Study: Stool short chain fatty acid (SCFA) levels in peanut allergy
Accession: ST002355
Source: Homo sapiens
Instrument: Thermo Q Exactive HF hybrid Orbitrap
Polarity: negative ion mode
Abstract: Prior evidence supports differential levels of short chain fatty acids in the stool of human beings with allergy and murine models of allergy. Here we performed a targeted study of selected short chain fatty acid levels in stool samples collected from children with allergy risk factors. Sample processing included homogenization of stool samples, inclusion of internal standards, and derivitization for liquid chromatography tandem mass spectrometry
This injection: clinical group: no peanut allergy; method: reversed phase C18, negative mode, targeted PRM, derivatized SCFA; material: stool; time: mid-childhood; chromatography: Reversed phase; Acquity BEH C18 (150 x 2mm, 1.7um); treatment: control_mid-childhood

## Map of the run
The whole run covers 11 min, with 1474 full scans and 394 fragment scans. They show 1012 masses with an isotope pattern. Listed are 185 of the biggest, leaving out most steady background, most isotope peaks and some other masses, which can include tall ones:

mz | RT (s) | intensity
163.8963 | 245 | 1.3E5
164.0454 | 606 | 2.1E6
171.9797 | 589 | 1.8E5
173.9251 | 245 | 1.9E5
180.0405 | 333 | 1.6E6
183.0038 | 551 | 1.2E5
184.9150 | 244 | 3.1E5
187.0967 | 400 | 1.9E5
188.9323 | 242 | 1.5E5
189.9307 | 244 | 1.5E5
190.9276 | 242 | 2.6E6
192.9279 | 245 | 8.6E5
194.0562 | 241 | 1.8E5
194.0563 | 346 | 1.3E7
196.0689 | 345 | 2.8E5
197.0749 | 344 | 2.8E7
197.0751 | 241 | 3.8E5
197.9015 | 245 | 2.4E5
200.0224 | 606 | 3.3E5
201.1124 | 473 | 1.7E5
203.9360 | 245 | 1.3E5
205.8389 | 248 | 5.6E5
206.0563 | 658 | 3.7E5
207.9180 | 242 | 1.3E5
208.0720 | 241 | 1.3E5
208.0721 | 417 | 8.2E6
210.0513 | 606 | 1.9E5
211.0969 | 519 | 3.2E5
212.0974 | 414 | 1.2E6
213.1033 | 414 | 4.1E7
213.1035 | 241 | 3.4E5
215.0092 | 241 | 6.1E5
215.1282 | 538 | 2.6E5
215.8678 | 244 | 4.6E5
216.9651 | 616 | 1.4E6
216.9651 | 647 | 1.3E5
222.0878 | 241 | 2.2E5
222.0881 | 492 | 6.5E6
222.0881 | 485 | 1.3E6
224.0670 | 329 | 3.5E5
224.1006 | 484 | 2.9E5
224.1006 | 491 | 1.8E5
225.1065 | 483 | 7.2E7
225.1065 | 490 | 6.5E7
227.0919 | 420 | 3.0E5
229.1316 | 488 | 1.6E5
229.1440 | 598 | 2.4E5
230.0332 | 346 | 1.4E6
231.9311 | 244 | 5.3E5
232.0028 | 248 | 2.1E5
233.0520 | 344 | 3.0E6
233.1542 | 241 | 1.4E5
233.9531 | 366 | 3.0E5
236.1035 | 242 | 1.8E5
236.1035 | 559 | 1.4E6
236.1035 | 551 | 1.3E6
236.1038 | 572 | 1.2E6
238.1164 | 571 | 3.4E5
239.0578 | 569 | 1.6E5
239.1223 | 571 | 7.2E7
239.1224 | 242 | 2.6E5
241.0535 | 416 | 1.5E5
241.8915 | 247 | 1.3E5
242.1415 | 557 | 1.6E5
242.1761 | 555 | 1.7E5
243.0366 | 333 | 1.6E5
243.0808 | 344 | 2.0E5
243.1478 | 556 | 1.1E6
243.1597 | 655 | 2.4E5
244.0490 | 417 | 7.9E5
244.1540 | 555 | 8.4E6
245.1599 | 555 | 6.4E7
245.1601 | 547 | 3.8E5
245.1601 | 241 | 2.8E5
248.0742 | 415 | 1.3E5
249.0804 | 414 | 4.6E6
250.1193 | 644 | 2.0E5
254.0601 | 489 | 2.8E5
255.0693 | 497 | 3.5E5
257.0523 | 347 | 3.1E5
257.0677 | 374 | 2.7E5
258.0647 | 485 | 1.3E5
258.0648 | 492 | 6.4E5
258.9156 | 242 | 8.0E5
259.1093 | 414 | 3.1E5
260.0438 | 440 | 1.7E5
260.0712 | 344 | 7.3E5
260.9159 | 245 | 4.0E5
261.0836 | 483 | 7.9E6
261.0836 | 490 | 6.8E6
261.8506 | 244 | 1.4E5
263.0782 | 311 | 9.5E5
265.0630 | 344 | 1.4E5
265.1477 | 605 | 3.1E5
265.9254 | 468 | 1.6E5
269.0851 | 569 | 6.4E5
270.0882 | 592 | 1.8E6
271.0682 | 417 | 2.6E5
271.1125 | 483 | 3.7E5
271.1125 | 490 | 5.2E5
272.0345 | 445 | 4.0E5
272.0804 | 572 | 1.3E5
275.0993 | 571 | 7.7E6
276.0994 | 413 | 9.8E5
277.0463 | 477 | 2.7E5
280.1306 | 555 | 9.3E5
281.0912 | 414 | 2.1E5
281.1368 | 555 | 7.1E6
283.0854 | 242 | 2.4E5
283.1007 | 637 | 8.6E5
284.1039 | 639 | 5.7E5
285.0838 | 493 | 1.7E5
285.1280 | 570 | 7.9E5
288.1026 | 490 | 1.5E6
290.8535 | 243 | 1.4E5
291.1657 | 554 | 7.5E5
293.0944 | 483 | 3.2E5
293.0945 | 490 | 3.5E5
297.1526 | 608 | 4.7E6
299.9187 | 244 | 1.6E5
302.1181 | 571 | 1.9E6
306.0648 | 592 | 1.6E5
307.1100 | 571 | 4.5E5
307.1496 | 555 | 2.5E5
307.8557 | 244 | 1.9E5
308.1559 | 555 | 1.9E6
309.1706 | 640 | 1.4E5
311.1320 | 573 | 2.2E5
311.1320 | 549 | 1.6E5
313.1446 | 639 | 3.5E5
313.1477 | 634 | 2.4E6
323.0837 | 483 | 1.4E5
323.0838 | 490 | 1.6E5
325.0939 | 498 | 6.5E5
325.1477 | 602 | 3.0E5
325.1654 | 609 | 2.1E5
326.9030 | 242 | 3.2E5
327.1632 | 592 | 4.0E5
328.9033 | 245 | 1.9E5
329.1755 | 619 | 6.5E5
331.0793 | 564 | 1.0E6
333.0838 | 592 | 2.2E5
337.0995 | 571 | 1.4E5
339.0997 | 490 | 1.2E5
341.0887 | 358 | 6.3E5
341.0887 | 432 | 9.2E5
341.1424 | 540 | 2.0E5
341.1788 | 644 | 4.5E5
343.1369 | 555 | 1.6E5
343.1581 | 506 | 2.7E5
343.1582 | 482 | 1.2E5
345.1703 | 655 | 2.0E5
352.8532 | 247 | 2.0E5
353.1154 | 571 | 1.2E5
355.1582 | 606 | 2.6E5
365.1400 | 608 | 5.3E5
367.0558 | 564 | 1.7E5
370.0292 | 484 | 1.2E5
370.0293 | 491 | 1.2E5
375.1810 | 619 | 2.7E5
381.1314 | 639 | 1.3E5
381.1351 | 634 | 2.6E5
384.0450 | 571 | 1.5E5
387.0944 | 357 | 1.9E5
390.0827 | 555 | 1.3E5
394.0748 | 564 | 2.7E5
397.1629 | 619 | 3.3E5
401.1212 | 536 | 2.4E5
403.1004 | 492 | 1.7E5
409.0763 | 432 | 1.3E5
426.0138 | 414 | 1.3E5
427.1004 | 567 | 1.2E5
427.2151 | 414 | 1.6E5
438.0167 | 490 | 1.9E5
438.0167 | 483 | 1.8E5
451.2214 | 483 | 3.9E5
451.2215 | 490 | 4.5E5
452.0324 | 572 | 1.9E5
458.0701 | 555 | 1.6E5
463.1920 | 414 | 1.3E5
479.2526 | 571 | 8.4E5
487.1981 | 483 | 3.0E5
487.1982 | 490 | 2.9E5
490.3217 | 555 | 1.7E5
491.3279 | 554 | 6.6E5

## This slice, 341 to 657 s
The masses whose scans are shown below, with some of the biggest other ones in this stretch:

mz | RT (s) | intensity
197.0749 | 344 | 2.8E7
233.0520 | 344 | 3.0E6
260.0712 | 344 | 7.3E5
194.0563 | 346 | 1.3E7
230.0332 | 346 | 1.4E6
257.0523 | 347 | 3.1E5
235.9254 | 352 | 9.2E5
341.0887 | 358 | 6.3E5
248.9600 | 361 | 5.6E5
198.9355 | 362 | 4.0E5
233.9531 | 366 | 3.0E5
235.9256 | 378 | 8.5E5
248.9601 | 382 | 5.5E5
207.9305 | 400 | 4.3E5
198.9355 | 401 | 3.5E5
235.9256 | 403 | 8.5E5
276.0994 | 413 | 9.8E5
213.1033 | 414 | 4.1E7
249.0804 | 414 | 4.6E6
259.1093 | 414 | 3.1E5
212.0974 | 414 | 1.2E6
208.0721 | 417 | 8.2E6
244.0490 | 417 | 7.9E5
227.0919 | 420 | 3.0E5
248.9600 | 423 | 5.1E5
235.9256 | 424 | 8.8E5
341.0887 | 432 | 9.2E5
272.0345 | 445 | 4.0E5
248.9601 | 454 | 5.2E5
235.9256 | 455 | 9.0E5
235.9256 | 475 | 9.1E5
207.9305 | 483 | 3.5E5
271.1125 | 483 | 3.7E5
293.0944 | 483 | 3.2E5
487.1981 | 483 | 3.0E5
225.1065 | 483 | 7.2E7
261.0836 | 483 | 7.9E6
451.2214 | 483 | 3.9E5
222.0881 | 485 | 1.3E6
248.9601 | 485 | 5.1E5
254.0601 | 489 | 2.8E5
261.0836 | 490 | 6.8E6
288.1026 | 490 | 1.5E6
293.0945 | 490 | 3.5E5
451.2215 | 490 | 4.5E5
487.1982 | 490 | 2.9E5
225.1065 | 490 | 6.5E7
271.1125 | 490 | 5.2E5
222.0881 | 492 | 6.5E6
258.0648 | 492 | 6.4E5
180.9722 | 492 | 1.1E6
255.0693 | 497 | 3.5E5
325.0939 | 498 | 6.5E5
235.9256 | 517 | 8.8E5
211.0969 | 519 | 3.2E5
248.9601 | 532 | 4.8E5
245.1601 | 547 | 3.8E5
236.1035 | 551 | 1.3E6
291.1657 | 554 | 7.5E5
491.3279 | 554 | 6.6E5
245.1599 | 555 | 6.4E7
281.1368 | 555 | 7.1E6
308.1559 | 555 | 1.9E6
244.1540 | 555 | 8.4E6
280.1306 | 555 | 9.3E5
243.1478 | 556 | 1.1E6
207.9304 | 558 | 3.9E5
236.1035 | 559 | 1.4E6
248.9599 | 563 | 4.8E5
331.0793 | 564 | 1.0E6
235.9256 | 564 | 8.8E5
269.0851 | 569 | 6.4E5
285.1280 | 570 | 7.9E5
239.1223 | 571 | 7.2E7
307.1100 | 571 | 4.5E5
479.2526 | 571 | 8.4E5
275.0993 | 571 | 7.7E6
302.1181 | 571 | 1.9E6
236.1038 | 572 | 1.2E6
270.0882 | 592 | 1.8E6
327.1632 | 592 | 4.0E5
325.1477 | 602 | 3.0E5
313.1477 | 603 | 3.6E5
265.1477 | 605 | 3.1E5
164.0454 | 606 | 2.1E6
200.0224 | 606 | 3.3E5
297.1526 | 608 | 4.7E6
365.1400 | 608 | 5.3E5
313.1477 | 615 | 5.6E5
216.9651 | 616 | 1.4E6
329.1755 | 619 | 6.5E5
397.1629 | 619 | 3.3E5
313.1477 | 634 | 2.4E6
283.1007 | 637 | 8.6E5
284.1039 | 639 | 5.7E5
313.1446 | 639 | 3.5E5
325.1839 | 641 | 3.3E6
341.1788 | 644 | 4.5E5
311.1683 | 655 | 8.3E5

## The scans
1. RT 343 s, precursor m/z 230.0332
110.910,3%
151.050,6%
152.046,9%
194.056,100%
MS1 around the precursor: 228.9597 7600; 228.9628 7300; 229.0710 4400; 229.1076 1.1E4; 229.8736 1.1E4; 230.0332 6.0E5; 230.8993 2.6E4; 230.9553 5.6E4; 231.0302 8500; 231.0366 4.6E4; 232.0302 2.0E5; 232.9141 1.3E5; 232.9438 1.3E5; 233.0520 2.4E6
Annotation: [M+Cl]- of C8H9N3O3; best candidate, uncertain: N'-(4-nitrophenyl)acetohydrazide, CC(=O)NNc1ccc([N+](=O)[O-])cc1. Confidence 0.54. Class: Benzene and substituted derivatives.
Chance of each structure for C8H9N3O3 [M+Cl]-:
0.54 N'-(4-nitrophenyl)acetohydrazide, CC(=O)NNc1ccc([N+](=O)[O-])cc1
0.46 none of these
Peak formulas, by exact mass:
m/z 151.050 C7H7N2O2- (loss of CH2ClNO)
m/z 152.046 C6H6N3O2- (loss of C2H3ClO)
m/z 194.056 C8H8N3O3- (loss of HCl)

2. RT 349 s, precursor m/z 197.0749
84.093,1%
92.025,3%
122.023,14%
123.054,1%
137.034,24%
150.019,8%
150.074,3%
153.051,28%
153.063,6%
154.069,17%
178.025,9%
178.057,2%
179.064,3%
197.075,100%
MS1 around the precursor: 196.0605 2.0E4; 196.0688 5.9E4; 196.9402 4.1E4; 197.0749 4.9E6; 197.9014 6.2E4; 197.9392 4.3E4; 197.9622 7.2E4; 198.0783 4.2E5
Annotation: Precursor loses H2O to 179.064, HNCO to 154.069.

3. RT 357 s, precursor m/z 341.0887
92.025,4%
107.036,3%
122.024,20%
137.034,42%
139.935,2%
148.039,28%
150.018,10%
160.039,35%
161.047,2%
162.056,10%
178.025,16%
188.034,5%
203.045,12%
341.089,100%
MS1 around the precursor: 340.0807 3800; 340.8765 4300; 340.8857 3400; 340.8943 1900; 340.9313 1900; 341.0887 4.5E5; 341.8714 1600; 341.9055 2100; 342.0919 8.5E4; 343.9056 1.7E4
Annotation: Ion formula probably C16H13N4O5-. Confidence 0.73.
Peak formulas, by exact mass:
m/z 92.025 C4H2N3-
m/z 107.036 C4H3N4-
m/z 122.024 C6H4NO2-
m/z 137.034 C6H5N2O2-
m/z 148.039 C8H6NO2-
m/z 150.018 C7H4NO3-
m/z 160.039 C9H6NO2-
m/z 161.047 C7H5N4O-
m/z 162.056 C9H8NO2-
m/z 178.025 C7H4N3O3-
m/z 188.034 C10H6NO3-
m/z 203.045 C10H7N2O3-
m/z 341.089 precursor

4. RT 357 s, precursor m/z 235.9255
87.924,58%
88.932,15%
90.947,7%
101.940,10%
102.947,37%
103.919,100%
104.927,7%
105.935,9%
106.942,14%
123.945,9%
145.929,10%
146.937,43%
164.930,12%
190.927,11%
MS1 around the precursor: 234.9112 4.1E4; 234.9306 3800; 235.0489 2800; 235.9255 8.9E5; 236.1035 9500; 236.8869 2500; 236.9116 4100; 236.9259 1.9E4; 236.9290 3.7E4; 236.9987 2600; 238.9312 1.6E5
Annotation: Reads as inorganic or metal-containing ion. Confidence 0.80.

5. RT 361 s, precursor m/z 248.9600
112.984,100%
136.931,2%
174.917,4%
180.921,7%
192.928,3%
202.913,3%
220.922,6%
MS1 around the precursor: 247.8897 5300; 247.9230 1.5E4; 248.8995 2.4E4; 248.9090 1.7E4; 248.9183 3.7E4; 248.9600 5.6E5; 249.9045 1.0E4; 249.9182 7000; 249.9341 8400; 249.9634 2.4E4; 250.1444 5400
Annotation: Reads as inorganic or metal-containing ion. Confidence 0.80.

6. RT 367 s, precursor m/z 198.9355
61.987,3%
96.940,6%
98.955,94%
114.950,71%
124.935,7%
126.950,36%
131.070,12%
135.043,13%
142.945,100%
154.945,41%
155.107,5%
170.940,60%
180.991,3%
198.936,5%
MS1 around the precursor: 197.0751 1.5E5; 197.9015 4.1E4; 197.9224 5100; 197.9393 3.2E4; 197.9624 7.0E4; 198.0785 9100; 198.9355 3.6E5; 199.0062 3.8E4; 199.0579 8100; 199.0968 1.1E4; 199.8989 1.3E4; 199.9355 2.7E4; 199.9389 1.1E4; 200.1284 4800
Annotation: Reads as inorganic or metal-containing ion. Confidence 0.80.

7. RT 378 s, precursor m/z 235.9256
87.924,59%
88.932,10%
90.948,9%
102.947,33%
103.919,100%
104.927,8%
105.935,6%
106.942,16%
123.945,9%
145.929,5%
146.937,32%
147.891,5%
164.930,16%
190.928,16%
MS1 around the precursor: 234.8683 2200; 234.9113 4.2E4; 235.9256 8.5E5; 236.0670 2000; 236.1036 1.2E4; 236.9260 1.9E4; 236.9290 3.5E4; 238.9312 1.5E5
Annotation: Reads as inorganic or metal-containing ion. Confidence 0.80.

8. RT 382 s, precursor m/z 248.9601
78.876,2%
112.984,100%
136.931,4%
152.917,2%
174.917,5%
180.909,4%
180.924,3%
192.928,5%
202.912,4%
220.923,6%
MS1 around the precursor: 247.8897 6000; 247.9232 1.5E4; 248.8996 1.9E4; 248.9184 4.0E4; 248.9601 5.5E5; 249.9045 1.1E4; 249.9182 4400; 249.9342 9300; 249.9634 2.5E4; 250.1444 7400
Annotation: Reads as inorganic or metal-containing ion. Confidence 0.80.

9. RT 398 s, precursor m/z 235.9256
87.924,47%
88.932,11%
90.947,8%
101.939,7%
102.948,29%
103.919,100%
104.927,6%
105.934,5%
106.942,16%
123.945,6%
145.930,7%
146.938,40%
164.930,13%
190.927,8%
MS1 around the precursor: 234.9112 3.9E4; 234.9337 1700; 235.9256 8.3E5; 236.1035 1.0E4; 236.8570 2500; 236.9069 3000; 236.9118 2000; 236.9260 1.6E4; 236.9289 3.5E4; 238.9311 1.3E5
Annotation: Reads as inorganic or metal-containing ion. Confidence 0.80.

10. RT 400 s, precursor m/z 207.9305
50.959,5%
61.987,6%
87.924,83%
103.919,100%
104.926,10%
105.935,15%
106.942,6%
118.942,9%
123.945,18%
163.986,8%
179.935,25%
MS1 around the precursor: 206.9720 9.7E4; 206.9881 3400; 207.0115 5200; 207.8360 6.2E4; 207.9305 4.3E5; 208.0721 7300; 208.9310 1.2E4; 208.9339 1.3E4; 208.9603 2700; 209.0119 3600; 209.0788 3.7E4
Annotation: Reads as inorganic or metal-containing ion. Confidence 0.80.

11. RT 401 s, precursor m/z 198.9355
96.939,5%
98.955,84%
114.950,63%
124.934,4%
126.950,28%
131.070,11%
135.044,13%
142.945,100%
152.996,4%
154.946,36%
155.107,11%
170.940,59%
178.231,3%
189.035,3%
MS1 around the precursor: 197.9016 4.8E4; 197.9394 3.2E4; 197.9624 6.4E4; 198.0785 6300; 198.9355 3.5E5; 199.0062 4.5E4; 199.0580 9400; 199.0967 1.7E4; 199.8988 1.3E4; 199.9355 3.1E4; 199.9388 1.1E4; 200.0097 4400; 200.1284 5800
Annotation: Reads as inorganic or metal-containing ion. Confidence 0.80.

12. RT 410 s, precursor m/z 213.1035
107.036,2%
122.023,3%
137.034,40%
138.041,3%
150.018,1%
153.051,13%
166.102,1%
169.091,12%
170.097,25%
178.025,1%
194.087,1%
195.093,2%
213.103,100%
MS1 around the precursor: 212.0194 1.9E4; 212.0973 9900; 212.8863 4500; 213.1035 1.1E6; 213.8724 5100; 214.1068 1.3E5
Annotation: Precursor loses HNCO to 170.097.

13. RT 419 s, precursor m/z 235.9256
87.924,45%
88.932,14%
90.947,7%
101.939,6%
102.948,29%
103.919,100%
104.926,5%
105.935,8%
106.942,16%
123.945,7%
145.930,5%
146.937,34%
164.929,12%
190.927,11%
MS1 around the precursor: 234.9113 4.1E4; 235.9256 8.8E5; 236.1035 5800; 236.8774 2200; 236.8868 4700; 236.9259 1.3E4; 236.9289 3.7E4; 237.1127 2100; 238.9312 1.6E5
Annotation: Reads as inorganic or metal-containing ion. Confidence 0.80.

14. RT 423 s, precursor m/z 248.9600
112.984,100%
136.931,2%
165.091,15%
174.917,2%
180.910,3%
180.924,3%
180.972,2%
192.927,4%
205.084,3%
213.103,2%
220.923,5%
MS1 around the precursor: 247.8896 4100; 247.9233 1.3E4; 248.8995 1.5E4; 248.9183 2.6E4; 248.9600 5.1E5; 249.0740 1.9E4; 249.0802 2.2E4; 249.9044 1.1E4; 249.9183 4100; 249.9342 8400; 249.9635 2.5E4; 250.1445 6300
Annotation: Reads as inorganic or metal-containing ion. Confidence 0.80.

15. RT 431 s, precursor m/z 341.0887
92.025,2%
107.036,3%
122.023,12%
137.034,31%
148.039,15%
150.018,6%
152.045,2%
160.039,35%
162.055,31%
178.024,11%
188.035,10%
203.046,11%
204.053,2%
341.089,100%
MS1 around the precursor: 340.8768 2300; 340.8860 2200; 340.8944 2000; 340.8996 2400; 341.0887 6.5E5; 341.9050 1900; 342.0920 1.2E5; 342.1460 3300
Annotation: Ion formula probably C16H13N4O5-. Confidence 0.73.
Peak formulas, by exact mass:
m/z 92.025 C4H2N3-
m/z 107.036 C4H3N4-
m/z 122.023 C6H4NO2-
m/z 137.034 C6H5N2O2-
m/z 148.039 C8H6NO2-
m/z 150.018 C7H4NO3-
m/z 160.039 C9H6NO2-
m/z 162.055 C9H8NO2-
m/z 178.024 C7H4N3O3-
m/z 188.035 C10H6NO3-
m/z 203.046 C10H7N2O3-
m/z 341.089 precursor

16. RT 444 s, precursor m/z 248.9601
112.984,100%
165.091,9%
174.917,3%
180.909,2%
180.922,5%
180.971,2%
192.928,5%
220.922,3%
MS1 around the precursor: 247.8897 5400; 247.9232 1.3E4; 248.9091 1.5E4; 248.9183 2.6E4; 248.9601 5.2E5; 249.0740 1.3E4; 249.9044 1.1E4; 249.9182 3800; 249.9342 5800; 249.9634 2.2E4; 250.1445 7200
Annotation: Reads as inorganic or metal-containing ion. Confidence 0.80.

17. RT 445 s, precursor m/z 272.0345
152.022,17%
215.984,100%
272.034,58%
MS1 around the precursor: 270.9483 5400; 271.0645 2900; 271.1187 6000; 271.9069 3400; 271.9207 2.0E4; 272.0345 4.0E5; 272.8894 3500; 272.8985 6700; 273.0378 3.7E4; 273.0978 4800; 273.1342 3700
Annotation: Ranked ion formulas (unconfirmed): C9H10N3O5S-, score 0.64. If right, neutral C9H11N3O5S, [M-H]-.

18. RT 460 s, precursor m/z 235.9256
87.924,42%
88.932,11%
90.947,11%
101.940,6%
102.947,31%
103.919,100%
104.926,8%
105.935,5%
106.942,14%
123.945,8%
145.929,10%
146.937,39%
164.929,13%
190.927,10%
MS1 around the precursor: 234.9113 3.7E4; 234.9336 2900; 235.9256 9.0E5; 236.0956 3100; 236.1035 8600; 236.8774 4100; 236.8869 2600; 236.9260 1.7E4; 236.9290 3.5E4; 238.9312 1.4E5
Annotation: Reads as inorganic or metal-containing ion. Confidence 0.80.

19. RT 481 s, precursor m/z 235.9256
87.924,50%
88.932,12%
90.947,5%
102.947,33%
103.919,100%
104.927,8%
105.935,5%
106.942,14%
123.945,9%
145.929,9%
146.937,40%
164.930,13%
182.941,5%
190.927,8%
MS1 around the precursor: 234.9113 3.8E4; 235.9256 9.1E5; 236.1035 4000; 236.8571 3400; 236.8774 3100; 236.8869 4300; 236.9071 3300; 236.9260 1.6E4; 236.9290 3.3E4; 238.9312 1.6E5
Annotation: Reads as inorganic or metal-containing ion. Confidence 0.80.

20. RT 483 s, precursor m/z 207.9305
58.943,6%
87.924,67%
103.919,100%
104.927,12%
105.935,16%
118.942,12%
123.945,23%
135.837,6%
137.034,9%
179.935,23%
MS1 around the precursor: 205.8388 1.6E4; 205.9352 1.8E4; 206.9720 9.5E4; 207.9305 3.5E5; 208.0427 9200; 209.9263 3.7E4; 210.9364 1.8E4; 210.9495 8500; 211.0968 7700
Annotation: Reads as inorganic or metal-containing ion. Confidence 0.80.

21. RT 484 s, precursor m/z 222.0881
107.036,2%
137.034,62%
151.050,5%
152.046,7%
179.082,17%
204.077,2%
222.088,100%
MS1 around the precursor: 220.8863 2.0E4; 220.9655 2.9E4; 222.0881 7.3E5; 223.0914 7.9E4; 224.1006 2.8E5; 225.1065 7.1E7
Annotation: C10H12N3O3-; most likely C10H13N3O3 as [M-H]-. No structure assigned. Confidence 0.98. Class: Benzene and substituted derivatives.
Chance of each structure for C10H13N3O3 [M-H]-:
0.11 N'-(4-nitrophenyl)butanehydrazide, CCCC(=O)NNc1ccc([N+](=O)[O-])cc1
0.05 2-methyl-N'-(3-nitrophenyl)propanehydrazide, CC(C)C(=O)NNc1cccc([N+](=O)[O-])c1
0.03 CC(C)C(=O)NNc1ccc([N+](=O)[O-])cc1 (in silico)
0.81 none of these
Peak formulas, by exact mass:
m/z 137.034 C6H5N2O2- (loss of C4H7NO)
m/z 151.050 C7H7N2O2- (loss of C3H5NO)
m/z 152.046 C6H6N3O2- (loss of C4H6O)
m/z 179.082 C9H11N2O2- (loss of HNCO)
m/z 222.088 precursor

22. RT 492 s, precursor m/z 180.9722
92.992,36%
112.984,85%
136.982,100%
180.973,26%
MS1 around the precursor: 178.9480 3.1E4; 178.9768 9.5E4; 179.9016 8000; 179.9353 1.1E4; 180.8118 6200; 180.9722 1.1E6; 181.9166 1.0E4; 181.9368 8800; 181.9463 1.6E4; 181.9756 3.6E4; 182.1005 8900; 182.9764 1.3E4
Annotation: Reads as inorganic or metal-containing ion. Confidence 0.80.

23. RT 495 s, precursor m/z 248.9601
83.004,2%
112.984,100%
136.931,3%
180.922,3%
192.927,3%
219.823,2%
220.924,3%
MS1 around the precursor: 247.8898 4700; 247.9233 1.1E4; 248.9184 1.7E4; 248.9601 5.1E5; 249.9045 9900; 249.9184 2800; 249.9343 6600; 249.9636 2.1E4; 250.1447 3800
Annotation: Reads as salt cluster ion (C4H4O8Na3-). This scan alone may not settle the call. Confidence 0.95.

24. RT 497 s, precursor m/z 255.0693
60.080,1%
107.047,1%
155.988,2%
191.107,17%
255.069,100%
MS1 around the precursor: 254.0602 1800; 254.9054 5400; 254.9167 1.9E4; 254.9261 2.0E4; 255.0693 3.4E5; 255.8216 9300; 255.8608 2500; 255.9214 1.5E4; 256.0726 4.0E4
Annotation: C12H15O4S-; most likely C12H16O4S as [M-H]-. No structure assigned. Confidence 0.73.
Peak formulas, by exact mass:
m/z 155.988 C6H4O3S-•
m/z 191.107 C12H15O2- (loss of O2S)
m/z 255.069 precursor

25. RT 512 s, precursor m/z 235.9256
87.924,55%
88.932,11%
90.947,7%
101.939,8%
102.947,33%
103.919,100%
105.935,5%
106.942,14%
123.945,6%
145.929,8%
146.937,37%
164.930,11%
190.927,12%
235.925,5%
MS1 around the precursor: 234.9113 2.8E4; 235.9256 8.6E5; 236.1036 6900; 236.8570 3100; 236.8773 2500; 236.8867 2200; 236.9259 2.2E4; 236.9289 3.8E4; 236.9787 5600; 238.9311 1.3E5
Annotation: Reads as inorganic or metal-containing ion. Confidence 0.80.

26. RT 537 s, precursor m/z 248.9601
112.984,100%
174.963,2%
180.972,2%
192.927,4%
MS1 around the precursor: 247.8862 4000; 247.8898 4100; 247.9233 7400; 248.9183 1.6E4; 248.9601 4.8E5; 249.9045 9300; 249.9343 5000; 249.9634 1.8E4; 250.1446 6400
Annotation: Reads as inorganic or metal-containing ion. Confidence 0.80.

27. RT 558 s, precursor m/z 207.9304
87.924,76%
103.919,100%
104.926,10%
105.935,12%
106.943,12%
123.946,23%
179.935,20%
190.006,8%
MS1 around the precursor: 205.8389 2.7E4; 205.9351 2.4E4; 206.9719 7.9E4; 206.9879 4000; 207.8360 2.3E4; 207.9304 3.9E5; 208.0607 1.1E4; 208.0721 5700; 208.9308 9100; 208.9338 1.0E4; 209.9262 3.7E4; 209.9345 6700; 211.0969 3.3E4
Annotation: Reads as inorganic or metal-containing ion. Confidence 0.80.

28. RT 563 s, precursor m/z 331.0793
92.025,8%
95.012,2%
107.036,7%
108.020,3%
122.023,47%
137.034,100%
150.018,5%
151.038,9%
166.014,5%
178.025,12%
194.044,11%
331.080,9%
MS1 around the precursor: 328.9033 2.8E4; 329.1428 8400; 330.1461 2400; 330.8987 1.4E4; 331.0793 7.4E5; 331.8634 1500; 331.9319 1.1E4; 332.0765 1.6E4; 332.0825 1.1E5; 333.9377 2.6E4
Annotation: Likely 1,3-bis(4-nitroanilino)urea, O=C(NNc1ccc([N+](=O)[O-])cc1)NNc1ccc([N+](=O)[O-])cc1 (C13H12N6O5, [M-H]-). Confidence 0.72.
Chance of each structure for C13H12N6O5 [M-H]-:
0.72 1,3-bis(4-nitroanilino)urea, O=C(NNc1ccc([N+](=O)[O-])cc1)NNc1ccc([N+](=O)[O-])cc1
0.28 none of these
Peak formulas, by exact mass:
m/z 92.025 C4H2N3-
m/z 107.036 C4H3N4-
m/z 122.023 C6H4NO2- (*c1ccc([N+](=O)[O-])cc1)
m/z 137.034 C6H5N2O2- (*Nc1ccc([N+](=O)[O-])cc1)
m/z 150.018 C7H4NO3-
m/z 166.014 C7H4NO4-
m/z 178.025 C7H4N3O3- (*C(=O)NNc1ccc([N+](=O)[O-])cc1)
m/z 194.044 C7H6N4O3-•
m/z 331.080 precursor

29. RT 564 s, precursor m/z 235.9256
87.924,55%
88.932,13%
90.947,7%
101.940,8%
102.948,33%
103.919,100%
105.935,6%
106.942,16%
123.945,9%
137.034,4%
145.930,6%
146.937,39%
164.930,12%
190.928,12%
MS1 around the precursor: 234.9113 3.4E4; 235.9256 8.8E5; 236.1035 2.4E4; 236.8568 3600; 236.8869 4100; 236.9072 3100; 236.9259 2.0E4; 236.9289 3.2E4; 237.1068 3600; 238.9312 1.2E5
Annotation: Reads as inorganic or metal-containing ion. Confidence 0.80.

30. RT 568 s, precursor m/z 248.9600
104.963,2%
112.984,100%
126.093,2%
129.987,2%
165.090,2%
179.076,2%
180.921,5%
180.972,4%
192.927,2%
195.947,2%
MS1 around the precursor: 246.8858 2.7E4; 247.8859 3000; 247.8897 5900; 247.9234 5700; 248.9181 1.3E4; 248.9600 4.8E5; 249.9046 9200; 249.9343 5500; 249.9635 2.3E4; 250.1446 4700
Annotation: Reads as inorganic or metal-containing ion. Confidence 0.80.

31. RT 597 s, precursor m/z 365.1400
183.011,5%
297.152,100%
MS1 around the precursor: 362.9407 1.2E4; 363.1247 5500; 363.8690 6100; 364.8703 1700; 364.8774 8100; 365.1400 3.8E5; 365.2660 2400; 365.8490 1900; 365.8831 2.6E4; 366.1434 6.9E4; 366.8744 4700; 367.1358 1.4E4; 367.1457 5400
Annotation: C17H26NaO5S-; most likely C16H26O3S as [M-H+HCOONa]-. No structure assigned. Confidence 0.92. Class: Benzene and substituted derivatives. This ion alone may not settle the call.
Peak formulas, by exact mass:
m/z 183.011 C8H7O3S-
m/z 297.152 C16H25O3S- (loss of CHNaO2)

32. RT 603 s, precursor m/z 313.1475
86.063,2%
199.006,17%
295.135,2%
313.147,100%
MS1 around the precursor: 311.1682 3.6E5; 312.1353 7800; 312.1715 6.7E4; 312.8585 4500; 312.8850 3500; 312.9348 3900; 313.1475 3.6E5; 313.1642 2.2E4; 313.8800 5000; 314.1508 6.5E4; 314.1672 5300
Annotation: The ion is C16H25O4S-. Confidence 0.92.
Chance of each structure for C16H26O4S [M-H]-:
0.07 CCCCCCC(CCC)c1ccc(S(=O)(=O)O)c(O)c1 (in silico)
0.03 CCCCCCC(CCC)c1ccc(S(=O)(=O)O)cc1O (in silico)
0.90 none of these
Peak formulas, by exact mass:
m/z 199.006 C8H7O4S-
m/z 313.147 precursor

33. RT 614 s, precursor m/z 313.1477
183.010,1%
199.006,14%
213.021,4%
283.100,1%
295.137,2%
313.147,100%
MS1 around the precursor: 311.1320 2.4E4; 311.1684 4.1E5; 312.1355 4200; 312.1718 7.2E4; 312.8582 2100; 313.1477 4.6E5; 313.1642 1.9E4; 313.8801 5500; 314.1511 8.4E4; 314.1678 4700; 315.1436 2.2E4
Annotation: C16H25O4S-; most likely C16H26O4S as [M-H]-. No structure assigned. Confidence 0.99. Class: Benzene and substituted derivatives.
Peak formulas, by exact mass:
m/z 199.006 C8H7O4S-
m/z 213.021 C9H9O4S-
m/z 283.100 C14H19O4S- (loss of C2H6)
m/z 295.137 C16H23O3S- (loss of H2O)
m/z 313.147 precursor

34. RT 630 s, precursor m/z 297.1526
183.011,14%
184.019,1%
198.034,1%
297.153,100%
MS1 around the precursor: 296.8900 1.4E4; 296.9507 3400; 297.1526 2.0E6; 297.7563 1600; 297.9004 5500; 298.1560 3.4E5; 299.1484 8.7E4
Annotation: This mass peaks at the same time as that of scan 31, and together they fit one molecule, C16H26O3S, as [M-H+HCOONa]- there and [M-H]- here. That would make the ion C16H25O3S-.
Chance of each structure for C16H26O3S [M-H]-:
0.19 4-decan-3-ylbenzenesulfonic acid, CCCCCCCC(CC)c1ccc(S(=O)(=O)O)cc1
0.07 4-decan-2-ylbenzenesulfonic acid, CCCCCCCCC(C)c1ccc(S(=O)(=O)O)cc1
0.05 4-decylbenzenesulfonic acid, CCCCCCCCCCc1ccc(S(=O)(=O)O)cc1
0.04 4-decan-5-ylbenzenesulfonic acid, CCCCCC(CCCC)c1ccc(S(=O)(=O)O)cc1
0.04 C10-LAS, CCCCCCC(CCC)c1ccc(S(=O)(=O)O)cc1
0.61 none of these
Peak formulas, by exact mass:
m/z 183.011 C8H7O3S-
m/z 297.153 precursor

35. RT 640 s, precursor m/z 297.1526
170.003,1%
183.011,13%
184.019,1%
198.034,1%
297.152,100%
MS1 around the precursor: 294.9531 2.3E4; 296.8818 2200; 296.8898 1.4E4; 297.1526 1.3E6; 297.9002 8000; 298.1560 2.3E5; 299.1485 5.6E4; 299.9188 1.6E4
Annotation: This mass peaks at the same time as that of scan 31, and together they fit one molecule, C16H26O3S, as [M-H+HCOONa]- there and [M-H]- here. That would make the ion C16H25O3S-.
Chance of each structure for C16H26O3S [M-H]-:
0.19 4-decan-3-ylbenzenesulfonic acid, CCCCCCCC(CC)c1ccc(S(=O)(=O)O)cc1
0.07 4-decan-2-ylbenzenesulfonic acid, CCCCCCCCC(C)c1ccc(S(=O)(=O)O)cc1
0.05 4-decylbenzenesulfonic acid, CCCCCCCCCCc1ccc(S(=O)(=O)O)cc1
0.04 4-decan-5-ylbenzenesulfonic acid, CCCCCC(CCCC)c1ccc(S(=O)(=O)O)cc1
0.04 C10-LAS, CCCCCCC(CCC)c1ccc(S(=O)(=O)O)cc1
0.61 none of these
Peak formulas, by exact mass:
m/z 183.011 C8H7O3S-
m/z 297.152 precursor

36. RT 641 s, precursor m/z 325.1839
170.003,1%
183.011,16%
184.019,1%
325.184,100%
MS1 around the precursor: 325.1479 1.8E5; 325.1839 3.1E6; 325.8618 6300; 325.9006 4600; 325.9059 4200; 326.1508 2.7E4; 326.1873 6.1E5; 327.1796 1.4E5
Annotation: C18H29O3S-; most likely C18H30O3S as [M-H]-. No structure assigned. Confidence 0.99. Class: Benzene and substituted derivatives.
Chance of each structure for C18H30O3S [M-H]-:
0.24 4-dodecan-6-ylbenzenesulfonic acid, CCCCCCC(CCCCC)c1ccc(S(=O)(=O)O)cc1
0.13 4-dodecan-3-ylbenzenesulfonic acid, CCCCCCCCCC(CC)c1ccc(S(=O)(=O)O)cc1
0.11 4-dodecan-5-ylbenzenesulfonic acid, CCCCCCCC(CCCC)c1ccc(S(=O)(=O)O)cc1
0.05 Dodecylbenzenesulfonic acid, CCCCCCCCCCCCc1ccc(S(=O)(=O)O)cc1
0.04 4-dodecan-4-ylbenzenesulfonic acid, CCCCCCCCC(CCC)c1ccc(S(=O)(=O)O)cc1
0.43 none of these
Peak formulas, by exact mass:
m/z 183.011 C8H7O3S-
m/z 325.184 precursor

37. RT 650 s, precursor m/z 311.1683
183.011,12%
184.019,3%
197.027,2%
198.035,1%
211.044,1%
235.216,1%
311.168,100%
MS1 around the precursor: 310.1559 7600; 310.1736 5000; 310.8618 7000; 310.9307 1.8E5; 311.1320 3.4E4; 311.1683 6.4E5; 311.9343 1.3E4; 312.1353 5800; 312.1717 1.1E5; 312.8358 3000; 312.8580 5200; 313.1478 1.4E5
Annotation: C17H27O3S-; most likely C17H28O3S as [M-H]-. No structure assigned. Confidence 0.99. Class: Benzene and substituted derivatives.
Chance of each structure for C17H28O3S [M-H]-:
0.13 4-undecan-3-ylbenzenesulfonic acid, CCCCCCCCC(CC)c1ccc(S(=O)(=O)O)cc1
0.11 4-undecan-6-ylbenzenesulfonic acid, CCCCCC(CCCCC)c1ccc(S(=O)(=O)O)cc1
0.07 C11-LAS, CCCCCCC(CCCC)c1ccc(S(=O)(=O)O)cc1
0.07 4-undecan-2-ylbenzenesulfonic acid, CCCCCCCCCC(C)c1ccc(S(=O)(=O)O)cc1
0.62 none of these
Peak formulas, by exact mass:
m/z 183.011 C8H7O3S-
m/z 184.019 C8H8O3S-•
m/z 197.027 C9H9O3S-
m/z 198.035 C9H10O3S-•
m/z 211.044 C10H11O3S-
m/z 311.168 precursor

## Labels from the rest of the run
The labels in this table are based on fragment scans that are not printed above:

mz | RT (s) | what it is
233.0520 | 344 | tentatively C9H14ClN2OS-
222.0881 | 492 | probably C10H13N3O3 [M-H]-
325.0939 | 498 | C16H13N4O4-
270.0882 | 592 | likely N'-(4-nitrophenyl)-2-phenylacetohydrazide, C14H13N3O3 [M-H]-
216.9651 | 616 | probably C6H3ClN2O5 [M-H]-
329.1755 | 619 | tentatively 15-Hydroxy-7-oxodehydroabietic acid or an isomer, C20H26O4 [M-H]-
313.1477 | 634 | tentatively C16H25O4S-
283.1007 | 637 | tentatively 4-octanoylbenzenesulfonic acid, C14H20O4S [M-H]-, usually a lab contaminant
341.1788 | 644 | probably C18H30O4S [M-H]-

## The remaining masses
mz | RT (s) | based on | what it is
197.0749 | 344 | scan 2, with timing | probably [M-H]- of the molecule that gives 233.0520 (tentatively C9H14N2OS)
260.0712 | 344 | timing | probably [M+NO3]- of the molecule that gives 233.0520 (tentatively C9H14N2OS)
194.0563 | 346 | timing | probably [M-H]- of the molecule that gives 230.0332 (tentatively N'-(4-nitrophenyl)acetohydrazide)
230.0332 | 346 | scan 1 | tentatively N'-(4-nitrophenyl)acetohydrazide, C8H9N3O3 [M+Cl]-
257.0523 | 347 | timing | probably [M+NO3]- of the molecule that gives 230.0332 (tentatively N'-(4-nitrophenyl)acetohydrazide)
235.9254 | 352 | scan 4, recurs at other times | probably an inorganic or metal-containing ion (perhaps background, or a peak's tail)
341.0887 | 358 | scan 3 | tentatively C16H13N4O5-
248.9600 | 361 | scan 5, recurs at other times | probably an inorganic or metal-containing ion (perhaps background, or a peak's tail)
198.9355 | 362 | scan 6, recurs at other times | probably an inorganic or metal-containing ion (perhaps background, or a peak's tail)
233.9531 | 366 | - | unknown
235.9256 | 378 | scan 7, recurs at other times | probably an inorganic or metal-containing ion (perhaps background, or a peak's tail)
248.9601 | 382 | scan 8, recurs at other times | probably an inorganic or metal-containing ion (perhaps background, or a peak's tail)
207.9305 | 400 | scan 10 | probably an inorganic or metal-containing ion
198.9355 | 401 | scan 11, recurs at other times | probably an inorganic or metal-containing ion (perhaps background, or a peak's tail)
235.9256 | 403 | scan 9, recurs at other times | probably an inorganic or metal-containing ion (perhaps background, or a peak's tail)
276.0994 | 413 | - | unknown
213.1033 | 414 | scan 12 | unknown
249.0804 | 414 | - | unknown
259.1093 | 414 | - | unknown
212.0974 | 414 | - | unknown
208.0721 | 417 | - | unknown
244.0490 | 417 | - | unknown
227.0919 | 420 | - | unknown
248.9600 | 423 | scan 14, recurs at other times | probably an inorganic or metal-containing ion (perhaps background, or a peak's tail)
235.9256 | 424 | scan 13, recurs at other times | probably an inorganic or metal-containing ion (perhaps background, or a peak's tail)
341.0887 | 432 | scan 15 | tentatively C16H13N4O5-
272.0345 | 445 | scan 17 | unknown
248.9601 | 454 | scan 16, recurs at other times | probably an inorganic or metal-containing ion (perhaps background, or a peak's tail)
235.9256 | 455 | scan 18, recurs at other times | probably an inorganic or metal-containing ion (perhaps background, or a peak's tail)
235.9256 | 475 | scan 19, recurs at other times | probably an inorganic or metal-containing ion (perhaps background, or a peak's tail)
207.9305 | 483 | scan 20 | probably an inorganic or metal-containing ion
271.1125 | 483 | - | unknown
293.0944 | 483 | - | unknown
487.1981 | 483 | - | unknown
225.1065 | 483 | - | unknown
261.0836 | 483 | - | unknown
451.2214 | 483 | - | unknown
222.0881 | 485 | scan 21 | probably C10H13N3O3 [M-H]-
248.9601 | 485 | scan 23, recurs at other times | probably a salt cluster ion (perhaps background, or a peak's tail)
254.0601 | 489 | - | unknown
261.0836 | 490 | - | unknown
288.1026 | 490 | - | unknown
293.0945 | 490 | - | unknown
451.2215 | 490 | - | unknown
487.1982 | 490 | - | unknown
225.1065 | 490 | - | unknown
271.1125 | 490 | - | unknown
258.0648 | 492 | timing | probably [M+Cl]- of the molecule that gives 222.0881 (C10H13N3O3)
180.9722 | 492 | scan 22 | probably an inorganic or metal-containing ion
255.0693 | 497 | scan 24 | probably C12H16O4S [M-H]-
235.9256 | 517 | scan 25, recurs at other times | probably an inorganic or metal-containing ion (perhaps background, or a peak's tail)
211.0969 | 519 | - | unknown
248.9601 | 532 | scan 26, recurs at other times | probably an inorganic or metal-containing ion (perhaps background, or a peak's tail)
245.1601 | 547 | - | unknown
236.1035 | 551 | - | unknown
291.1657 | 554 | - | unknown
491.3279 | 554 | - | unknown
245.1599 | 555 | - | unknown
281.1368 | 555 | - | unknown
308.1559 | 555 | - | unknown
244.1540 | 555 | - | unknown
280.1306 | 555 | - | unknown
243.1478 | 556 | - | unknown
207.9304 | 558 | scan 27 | probably an inorganic or metal-containing ion
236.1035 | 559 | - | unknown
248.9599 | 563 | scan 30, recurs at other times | probably an inorganic or metal-containing ion (perhaps background, or a peak's tail)
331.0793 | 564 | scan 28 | likely 1,3-bis(4-nitroanilino)urea, C13H12N6O5 [M-H]-
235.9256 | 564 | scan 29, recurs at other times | probably an inorganic or metal-containing ion (perhaps background, or a peak's tail)
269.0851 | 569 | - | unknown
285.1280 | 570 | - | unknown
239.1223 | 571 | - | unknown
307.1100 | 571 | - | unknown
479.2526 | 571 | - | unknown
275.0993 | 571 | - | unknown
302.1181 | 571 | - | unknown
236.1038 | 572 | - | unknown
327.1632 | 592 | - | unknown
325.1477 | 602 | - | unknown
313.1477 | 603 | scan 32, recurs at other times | C16H25O4S- (perhaps background, or a peak's tail)
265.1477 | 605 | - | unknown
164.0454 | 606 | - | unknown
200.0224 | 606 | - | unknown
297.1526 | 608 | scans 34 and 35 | probably C16H26O3S [M-H]-
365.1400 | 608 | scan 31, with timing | probably [M-H+HCOONa]- of the molecule that gives 297.1526 (C16H26O3S)
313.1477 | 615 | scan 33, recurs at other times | probably C16H26O4S [M-H]- (perhaps background, or a peak's tail)
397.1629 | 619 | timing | probably [M-H+HCOONa]- of the molecule that gives 329.1755 (tentatively 15-Hydroxy-7-oxodehydroabietic acid or an isomer)
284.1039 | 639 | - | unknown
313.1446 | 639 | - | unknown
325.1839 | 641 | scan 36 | probably C18H30O3S [M-H]-
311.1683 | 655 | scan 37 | probably C17H28O3S [M-H]-

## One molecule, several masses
- At 344 s, 3 masses probably come from one molecule, C9H14N2OS: 233.0520 [M+Cl]-, 197.0749 [M-H]- and 260.0712 [M+NO3]-.
- At 346 s, 3 masses probably come from one molecule, tentatively N'-(4-nitrophenyl)acetohydrazide (C8H9N3O3): 230.0332 [M+Cl]-, 194.0563 [M-H]- and 257.0523 [M+NO3]-.
- At 492 s, 2 masses probably come from one molecule, C10H13N3O3: 222.0881 [M-H]- and 258.0648 [M+Cl]-.
- At 608 s, 2 masses probably come from one molecule, C16H26O3S: 297.1526 [M-H]- and 365.1400 [M-H+HCOONa]-.
- At 619 s, 2 masses probably come from one molecule, tentatively 15-Hydroxy-7-oxodehydroabietic acid or an isomer (C20H26O4): 329.1755 [M-H]- and 397.1629 [M-H+HCOONa]-.